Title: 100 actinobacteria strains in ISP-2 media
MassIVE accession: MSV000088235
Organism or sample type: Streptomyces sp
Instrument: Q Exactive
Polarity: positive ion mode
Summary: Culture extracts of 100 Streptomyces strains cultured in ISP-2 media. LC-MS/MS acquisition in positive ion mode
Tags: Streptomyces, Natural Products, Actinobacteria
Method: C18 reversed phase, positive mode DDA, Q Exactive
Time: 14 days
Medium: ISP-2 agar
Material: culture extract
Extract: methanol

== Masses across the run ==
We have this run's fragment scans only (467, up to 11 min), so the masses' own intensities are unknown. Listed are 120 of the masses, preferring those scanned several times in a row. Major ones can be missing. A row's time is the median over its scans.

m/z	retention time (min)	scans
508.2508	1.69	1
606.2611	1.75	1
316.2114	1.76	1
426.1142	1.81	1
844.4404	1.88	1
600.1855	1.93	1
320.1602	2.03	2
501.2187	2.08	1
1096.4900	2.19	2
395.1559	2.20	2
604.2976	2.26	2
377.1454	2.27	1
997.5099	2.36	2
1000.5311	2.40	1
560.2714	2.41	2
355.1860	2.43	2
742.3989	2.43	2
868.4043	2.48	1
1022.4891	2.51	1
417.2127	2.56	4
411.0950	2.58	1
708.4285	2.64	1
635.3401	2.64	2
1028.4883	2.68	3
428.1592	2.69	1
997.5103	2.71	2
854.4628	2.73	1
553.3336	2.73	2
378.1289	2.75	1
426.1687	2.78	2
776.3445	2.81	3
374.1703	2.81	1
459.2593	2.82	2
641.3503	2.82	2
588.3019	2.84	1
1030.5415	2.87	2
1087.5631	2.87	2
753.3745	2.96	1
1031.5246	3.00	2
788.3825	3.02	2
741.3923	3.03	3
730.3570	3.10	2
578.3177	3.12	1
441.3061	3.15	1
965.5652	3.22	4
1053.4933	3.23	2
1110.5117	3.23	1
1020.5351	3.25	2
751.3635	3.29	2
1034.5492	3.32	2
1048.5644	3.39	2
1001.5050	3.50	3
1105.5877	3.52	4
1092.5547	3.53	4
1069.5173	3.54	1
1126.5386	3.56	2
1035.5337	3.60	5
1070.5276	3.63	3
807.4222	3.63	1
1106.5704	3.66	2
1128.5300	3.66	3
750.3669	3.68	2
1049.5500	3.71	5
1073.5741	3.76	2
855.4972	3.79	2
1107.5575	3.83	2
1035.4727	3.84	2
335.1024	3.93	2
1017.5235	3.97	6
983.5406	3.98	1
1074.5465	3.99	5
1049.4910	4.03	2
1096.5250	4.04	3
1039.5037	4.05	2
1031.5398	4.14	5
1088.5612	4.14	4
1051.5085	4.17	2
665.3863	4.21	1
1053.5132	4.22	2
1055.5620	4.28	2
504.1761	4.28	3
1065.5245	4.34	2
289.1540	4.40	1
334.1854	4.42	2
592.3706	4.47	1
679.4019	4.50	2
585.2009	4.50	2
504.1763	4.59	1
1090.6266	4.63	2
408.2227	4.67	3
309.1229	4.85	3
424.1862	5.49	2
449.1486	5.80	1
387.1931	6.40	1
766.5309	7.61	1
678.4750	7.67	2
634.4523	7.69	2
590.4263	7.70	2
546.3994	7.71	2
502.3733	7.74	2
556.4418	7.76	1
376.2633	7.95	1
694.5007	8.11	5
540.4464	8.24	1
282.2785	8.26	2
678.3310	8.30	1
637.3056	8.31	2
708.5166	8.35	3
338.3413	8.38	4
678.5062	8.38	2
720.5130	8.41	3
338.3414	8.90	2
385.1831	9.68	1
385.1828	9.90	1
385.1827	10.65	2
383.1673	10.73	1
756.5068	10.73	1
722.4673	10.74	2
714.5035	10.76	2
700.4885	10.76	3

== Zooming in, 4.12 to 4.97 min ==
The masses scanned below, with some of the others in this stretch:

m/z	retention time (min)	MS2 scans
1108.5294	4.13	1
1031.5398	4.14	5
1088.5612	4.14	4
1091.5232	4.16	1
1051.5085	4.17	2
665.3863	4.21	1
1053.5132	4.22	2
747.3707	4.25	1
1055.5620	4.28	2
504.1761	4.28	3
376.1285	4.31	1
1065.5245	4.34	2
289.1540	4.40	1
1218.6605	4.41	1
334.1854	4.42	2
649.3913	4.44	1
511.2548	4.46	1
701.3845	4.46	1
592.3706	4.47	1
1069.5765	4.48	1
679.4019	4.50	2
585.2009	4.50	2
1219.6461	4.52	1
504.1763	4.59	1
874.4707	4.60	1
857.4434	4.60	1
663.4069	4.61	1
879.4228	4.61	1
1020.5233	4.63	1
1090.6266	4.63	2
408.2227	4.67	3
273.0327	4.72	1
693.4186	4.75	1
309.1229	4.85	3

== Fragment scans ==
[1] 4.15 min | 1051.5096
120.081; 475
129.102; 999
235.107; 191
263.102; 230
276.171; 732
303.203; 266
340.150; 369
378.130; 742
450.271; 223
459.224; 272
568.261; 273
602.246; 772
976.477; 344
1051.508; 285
Neutral losses: C2H5NO2 to 976.477. Fragment formulas: 976.477 C48H66N9O13+, 276.171 C15H22N3O2+, 263.102 C13H15N2O4+, 235.107 C12H15N2O3+, 129.102 C6H13N2O+, 120.081 C8H10N+. C50H71N10O15+; most likely C50H70N10O15 as [M+H]+. No structure assigned. Estimated probability 0.85.

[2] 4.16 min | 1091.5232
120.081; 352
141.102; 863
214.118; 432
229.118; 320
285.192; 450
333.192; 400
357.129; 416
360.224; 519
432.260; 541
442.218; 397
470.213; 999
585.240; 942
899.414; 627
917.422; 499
Fragments with one fitting formula: 120.081 C8H10N+. Possible markers: 120.081 (phenylalanine immonium).

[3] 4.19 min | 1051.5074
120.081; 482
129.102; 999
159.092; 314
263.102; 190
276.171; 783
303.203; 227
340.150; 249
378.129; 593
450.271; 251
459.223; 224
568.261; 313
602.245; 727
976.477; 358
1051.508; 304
Neutral losses: C2H5NO2 to 976.477. Assigned ions: 976.477 C48H66N9O13+, 276.171 C15H22N3O2+, 263.102 C13H15N2O4+, 159.092 C10H11N2+, 129.102 C6H13N2O+, 120.081 C8H10N+. C50H71N10O15+; most likely C50H70N10O15 as [M+H]+. No structure assigned. Estimated probability 0.85.

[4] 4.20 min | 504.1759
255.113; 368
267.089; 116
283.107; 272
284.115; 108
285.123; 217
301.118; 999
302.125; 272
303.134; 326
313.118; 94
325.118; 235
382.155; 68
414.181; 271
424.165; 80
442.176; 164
Fragment formulas: 414.181 C25H24N3O3+, 325.118 C18H17N2O4+, 303.134 C16H19N2O4+, 301.118 C16H17N2O4+, 283.107 C16H15N2O3+, 255.113 C15H15N2O2+. C27H26N3O7+; most likely C27H25N3O7 as [M+H]+. No structure assigned. Estimated probability 0.78.

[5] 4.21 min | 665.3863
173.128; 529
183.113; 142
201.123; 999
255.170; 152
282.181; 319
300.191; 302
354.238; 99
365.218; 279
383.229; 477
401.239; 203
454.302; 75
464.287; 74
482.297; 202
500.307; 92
Fragments: 201.123 C9H17N2O3+, 173.128 C8H17N2O2+. C32H53N6O9+; most likely C32H52N6O9 as [M+H]+. No structure assigned. Estimated probability 1.00.

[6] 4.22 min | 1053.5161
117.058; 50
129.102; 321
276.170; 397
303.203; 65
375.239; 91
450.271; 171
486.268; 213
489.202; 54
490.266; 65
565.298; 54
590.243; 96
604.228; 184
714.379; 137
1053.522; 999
C50H71N10O15+; most likely C50H70N10O15 as [M+H]+. No structure assigned. What was isolated is the M+2 isotope of that ion. Estimated probability 0.78.

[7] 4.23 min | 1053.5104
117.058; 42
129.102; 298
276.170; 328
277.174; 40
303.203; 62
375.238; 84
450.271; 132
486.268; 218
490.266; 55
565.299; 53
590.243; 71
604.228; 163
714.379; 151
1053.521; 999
Best ion formula, uncertain: C50H71N10O15+. What was isolated is the M+2 isotope of that ion. Estimated probability 0.73.

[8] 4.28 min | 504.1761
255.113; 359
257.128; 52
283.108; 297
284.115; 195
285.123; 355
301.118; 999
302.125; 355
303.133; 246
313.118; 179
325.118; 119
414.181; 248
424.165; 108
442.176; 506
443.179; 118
Assigned product ions: 442.176 C26H24N3O4+, 414.181 C25H24N3O3+, 301.118 C16H17N2O4+, 285.123 C16H17N2O3+, 283.108 C16H15N2O3+, 255.113 C15H15N2O2+. C27H26N3O7+; most likely C27H25N3O7 as [M+H]+. No structure assigned. Estimated probability 0.76.

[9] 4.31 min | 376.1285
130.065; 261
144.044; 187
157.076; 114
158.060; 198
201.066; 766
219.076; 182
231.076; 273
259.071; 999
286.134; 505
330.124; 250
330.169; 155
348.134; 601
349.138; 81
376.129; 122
Peaks explained: 348.134 C20H18N3O3+, 286.134 C19H16N3+, 259.071 C13H11N2O4+, 201.066 C11H9N2O2+. C21H18N3O4+; most likely C21H17N3O4 as [M+H]+. No structure assigned. Estimated probability 0.96.

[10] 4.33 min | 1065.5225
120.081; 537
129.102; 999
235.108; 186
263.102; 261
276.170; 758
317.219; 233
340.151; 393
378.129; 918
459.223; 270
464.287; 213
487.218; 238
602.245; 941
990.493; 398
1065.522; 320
Neutral losses: C2H5NO2 to 990.493. Fragments with one fitting formula: 120.081 C8H10N+. Possible markers: 120.081 (phenylalanine immonium).

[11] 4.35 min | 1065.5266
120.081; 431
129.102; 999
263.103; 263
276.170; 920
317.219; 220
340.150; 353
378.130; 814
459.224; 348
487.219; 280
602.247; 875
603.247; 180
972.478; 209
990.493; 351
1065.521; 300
Neutral losses: C2H5NO2 to 990.493. Fragments with one fitting formula: 120.081 C8H10N+. Possible markers: 120.081 (phenylalanine immonium).

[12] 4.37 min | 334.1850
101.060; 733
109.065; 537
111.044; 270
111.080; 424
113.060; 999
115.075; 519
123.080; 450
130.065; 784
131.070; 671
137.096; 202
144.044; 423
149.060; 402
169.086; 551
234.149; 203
Best ion formula, uncertain: C15H28NO7+. This scan alone may not settle the call. Estimated probability 0.84.

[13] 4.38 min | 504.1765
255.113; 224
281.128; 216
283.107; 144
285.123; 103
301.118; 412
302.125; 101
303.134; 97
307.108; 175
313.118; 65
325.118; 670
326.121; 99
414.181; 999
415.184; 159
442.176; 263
Assigned ions: 442.176 C26H24N3O4+, 414.181 C25H24N3O3+, 325.118 C18H17N2O4+, 301.118 C16H17N2O4+. C27H26N3O7+; most likely C27H25N3O7 as [M+H]+. No structure assigned. Estimated probability 0.81.

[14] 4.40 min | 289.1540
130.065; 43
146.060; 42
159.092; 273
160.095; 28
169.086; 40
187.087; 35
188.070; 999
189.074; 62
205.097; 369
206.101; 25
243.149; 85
Fragment formulas: 205.097 C11H13N2O2+, 188.070 C11H10NO2+, 159.092 C10H11N2+. C16H20N2O3, [M+H]+: Trp-C5:0 or an isomer (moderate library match). CCCCC(=O)NC(Cc1c[nH]c2ccccc12)C(=O)O

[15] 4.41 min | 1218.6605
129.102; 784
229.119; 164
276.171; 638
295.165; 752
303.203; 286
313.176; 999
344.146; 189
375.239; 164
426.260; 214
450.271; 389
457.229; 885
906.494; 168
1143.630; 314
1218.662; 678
Neutral losses: C2H5NO2 to 1143.630.

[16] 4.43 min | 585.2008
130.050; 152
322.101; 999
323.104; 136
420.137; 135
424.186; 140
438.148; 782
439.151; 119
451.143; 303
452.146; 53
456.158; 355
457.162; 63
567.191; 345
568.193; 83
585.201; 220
Neutral losses: H2O to 567.191, C5H7NO3 to 456.158. Best ion formula, uncertain: C28H33N4O8S+. This scan alone may not settle the call. Estimated probability 0.74.

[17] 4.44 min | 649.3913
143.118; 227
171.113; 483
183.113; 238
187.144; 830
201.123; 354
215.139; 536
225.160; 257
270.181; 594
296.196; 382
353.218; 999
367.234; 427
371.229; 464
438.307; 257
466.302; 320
Peaks explained: 270.181 C13H24N3O3+, 215.139 C10H19N2O3+, 187.144 C9H19N2O2+, 171.113 C8H15N2O2+. C32H53N6O8+; most likely C32H52N6O8 as [M+H]+. No structure assigned. Estimated probability 0.99.

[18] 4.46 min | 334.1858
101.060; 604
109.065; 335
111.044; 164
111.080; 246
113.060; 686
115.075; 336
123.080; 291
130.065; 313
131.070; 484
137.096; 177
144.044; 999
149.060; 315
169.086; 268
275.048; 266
Best ion formula, uncertain: C15H28NO7+. This scan alone may not settle the call. Estimated probability 0.84.

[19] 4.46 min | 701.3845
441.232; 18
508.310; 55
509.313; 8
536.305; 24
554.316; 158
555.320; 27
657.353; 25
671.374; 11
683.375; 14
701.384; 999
Assigned product ions: 683.375 C33H52N6NaO8+, 671.374 C32H52N6NaO8+, 536.305 C24H43N5NaO7+, 508.310 C23H43N5NaO6+. C33H54N6NaO9+; most likely C33H54N6O9 as [M+Na]+. No structure assigned. Estimated probability 0.93.

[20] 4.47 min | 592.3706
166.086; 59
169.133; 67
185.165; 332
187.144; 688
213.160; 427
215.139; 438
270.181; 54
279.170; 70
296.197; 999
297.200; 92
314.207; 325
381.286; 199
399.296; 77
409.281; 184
Assigned product ions: 296.197 C15H26N3O3+, 215.139 C10H19N2O3+, 187.144 C9H19N2O2+. C30H50N5O7+; most likely C30H49N5O7 as [M+H]+. No structure assigned. Estimated probability 1.00.

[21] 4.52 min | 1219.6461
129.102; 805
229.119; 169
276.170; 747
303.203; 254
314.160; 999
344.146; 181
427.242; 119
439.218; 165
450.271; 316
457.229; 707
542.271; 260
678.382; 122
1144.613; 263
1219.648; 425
Neutral losses: C2H5NO2 to 1144.613.

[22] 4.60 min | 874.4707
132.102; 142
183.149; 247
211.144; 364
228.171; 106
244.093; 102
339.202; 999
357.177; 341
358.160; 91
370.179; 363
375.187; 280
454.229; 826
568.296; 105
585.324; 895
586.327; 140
Best ion formula, uncertain: C41H64N9O12+. Another ion of the same compound would help confirm this. Estimated probability 0.72.

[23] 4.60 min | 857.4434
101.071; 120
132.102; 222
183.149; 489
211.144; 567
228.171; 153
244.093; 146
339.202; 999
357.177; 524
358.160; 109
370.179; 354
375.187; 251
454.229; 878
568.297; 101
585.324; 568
Best ion formula, uncertain: C41H61N8O12+. Another ion of the same compound would help confirm this. Estimated probability 0.74.

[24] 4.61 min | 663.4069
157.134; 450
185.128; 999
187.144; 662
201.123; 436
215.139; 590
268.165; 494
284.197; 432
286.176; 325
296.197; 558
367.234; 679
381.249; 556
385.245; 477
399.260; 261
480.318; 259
Fragments with one fitting formula: 157.134 C8H17N2O+.

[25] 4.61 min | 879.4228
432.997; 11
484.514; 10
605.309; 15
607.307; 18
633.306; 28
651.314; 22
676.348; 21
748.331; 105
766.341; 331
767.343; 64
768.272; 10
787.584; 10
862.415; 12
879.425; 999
Best ion formula, uncertain: C41H60N8NaO12+. Estimated probability 0.77.

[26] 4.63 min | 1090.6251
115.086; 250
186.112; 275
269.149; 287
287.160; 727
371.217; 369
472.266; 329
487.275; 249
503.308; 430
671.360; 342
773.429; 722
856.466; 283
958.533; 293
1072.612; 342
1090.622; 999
Neutral losses: H2O to 1072.612. Fragments with one fitting formula: 115.086 C5H11N2O+.

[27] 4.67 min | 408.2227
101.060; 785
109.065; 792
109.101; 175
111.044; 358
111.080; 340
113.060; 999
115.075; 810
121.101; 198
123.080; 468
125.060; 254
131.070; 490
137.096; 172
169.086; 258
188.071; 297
Fragment formulas: 115.075 C6H11O2+, 113.060 C6H9O2+, 109.065 C7H9O+. Best ion formula, uncertain: C18H34NO9+. Estimated probability 0.76.

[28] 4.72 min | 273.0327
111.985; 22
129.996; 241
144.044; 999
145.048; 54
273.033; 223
Peaks explained: 144.044 C9H6NO+, 129.996 C4H4NO2S+. Likely Indolokine A5, O=C(O)c1csc(C(=O)c2c[nH]c3ccccc23)n1 (C13H8N2O3S, [M+H]+). Estimated probability 0.74. Likely class: Indoles and derivatives.
Ranked candidates for C13H8N2O3S [M+H]+: 0.74 Indolokine A5, O=C(O)c1csc(C(=O)c2c[nH]c3ccccc23)n1; 0.03 1H-indole-3-carbonyl 1,3-thiazole-4-carboxylate, O=C(OC(=O)c1c[nH]c2ccccc12)c1cscn1; 0.23 none of these

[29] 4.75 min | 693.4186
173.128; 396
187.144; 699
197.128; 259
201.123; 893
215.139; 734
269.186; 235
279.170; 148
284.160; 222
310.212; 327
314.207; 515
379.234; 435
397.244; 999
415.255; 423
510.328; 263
Peaks explained: 415.255 C19H35N4O6+, 314.207 C15H28N3O4+, 215.139 C10H19N2O3+, 201.123 C9H17N2O3+, 187.144 C9H19N2O2+, 173.128 C8H17N2O2+. C34H57N6O9+; most likely C34H56N6O9 as [M+H]+. No structure assigned. Estimated probability 0.98.

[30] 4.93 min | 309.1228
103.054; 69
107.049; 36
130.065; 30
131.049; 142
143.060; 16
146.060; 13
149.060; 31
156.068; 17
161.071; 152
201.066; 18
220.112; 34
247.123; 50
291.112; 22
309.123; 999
Assigned product ions: 247.123 C17H15N2+, 161.071 C9H9N2O+, 131.049 C9H7O+, 103.054 C8H7+. C18H17N2O3+; most likely C18H16N2O3 as [M+H]+. No structure assigned. Estimated probability 0.90.

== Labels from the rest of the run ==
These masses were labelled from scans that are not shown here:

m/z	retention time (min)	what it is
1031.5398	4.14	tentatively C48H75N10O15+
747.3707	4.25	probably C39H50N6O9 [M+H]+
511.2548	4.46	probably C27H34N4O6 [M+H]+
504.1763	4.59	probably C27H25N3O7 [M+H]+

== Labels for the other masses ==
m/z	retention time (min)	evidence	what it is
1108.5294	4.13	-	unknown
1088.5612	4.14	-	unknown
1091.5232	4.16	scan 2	unknown
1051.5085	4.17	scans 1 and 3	probably C50H70N10O15 [M+H]+
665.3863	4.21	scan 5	probably C32H52N6O9 [M+H]+
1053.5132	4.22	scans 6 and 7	perhaps an isotope peak of C50H71N10O15+
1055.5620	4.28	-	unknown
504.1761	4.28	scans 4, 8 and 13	probably C27H25N3O7 [M+H]+
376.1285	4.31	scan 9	probably C21H17N3O4 [M+H]+
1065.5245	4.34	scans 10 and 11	unknown
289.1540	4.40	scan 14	tentatively Trp-C5:0 or an isomer, C16H20N2O3 [M+H]+
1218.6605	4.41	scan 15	unknown
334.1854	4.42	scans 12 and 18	tentatively C15H28NO7+
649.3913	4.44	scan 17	probably C32H52N6O8 [M+H]+
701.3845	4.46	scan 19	probably C33H54N6O9 [M+Na]+
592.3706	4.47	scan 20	probably C30H49N5O7 [M+H]+
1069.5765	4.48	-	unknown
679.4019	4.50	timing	probably [M+H]+ of the molecule that gives 701.3845 (C33H54N6O9)
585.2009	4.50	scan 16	tentatively C28H33N4O8S+
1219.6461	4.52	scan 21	unknown
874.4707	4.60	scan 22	tentatively C41H64N9O12+
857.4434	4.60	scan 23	tentatively C41H61N8O12+
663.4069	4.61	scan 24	unknown
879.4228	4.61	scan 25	tentatively C41H60N8NaO12+
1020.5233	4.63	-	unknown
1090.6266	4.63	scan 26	unknown
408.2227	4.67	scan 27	tentatively C18H34NO9+
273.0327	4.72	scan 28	likely Indolokine A5, C13H8N2O3S [M+H]+
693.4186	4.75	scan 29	probably C34H56N6O9 [M+H]+
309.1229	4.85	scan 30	probably C18H16N2O3 [M+H]+

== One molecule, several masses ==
- At 4.46 min, 2 masses probably come from one molecule, C33H54N6O9: 701.3845 [M+Na]+ and 679.4019 [M+H]+.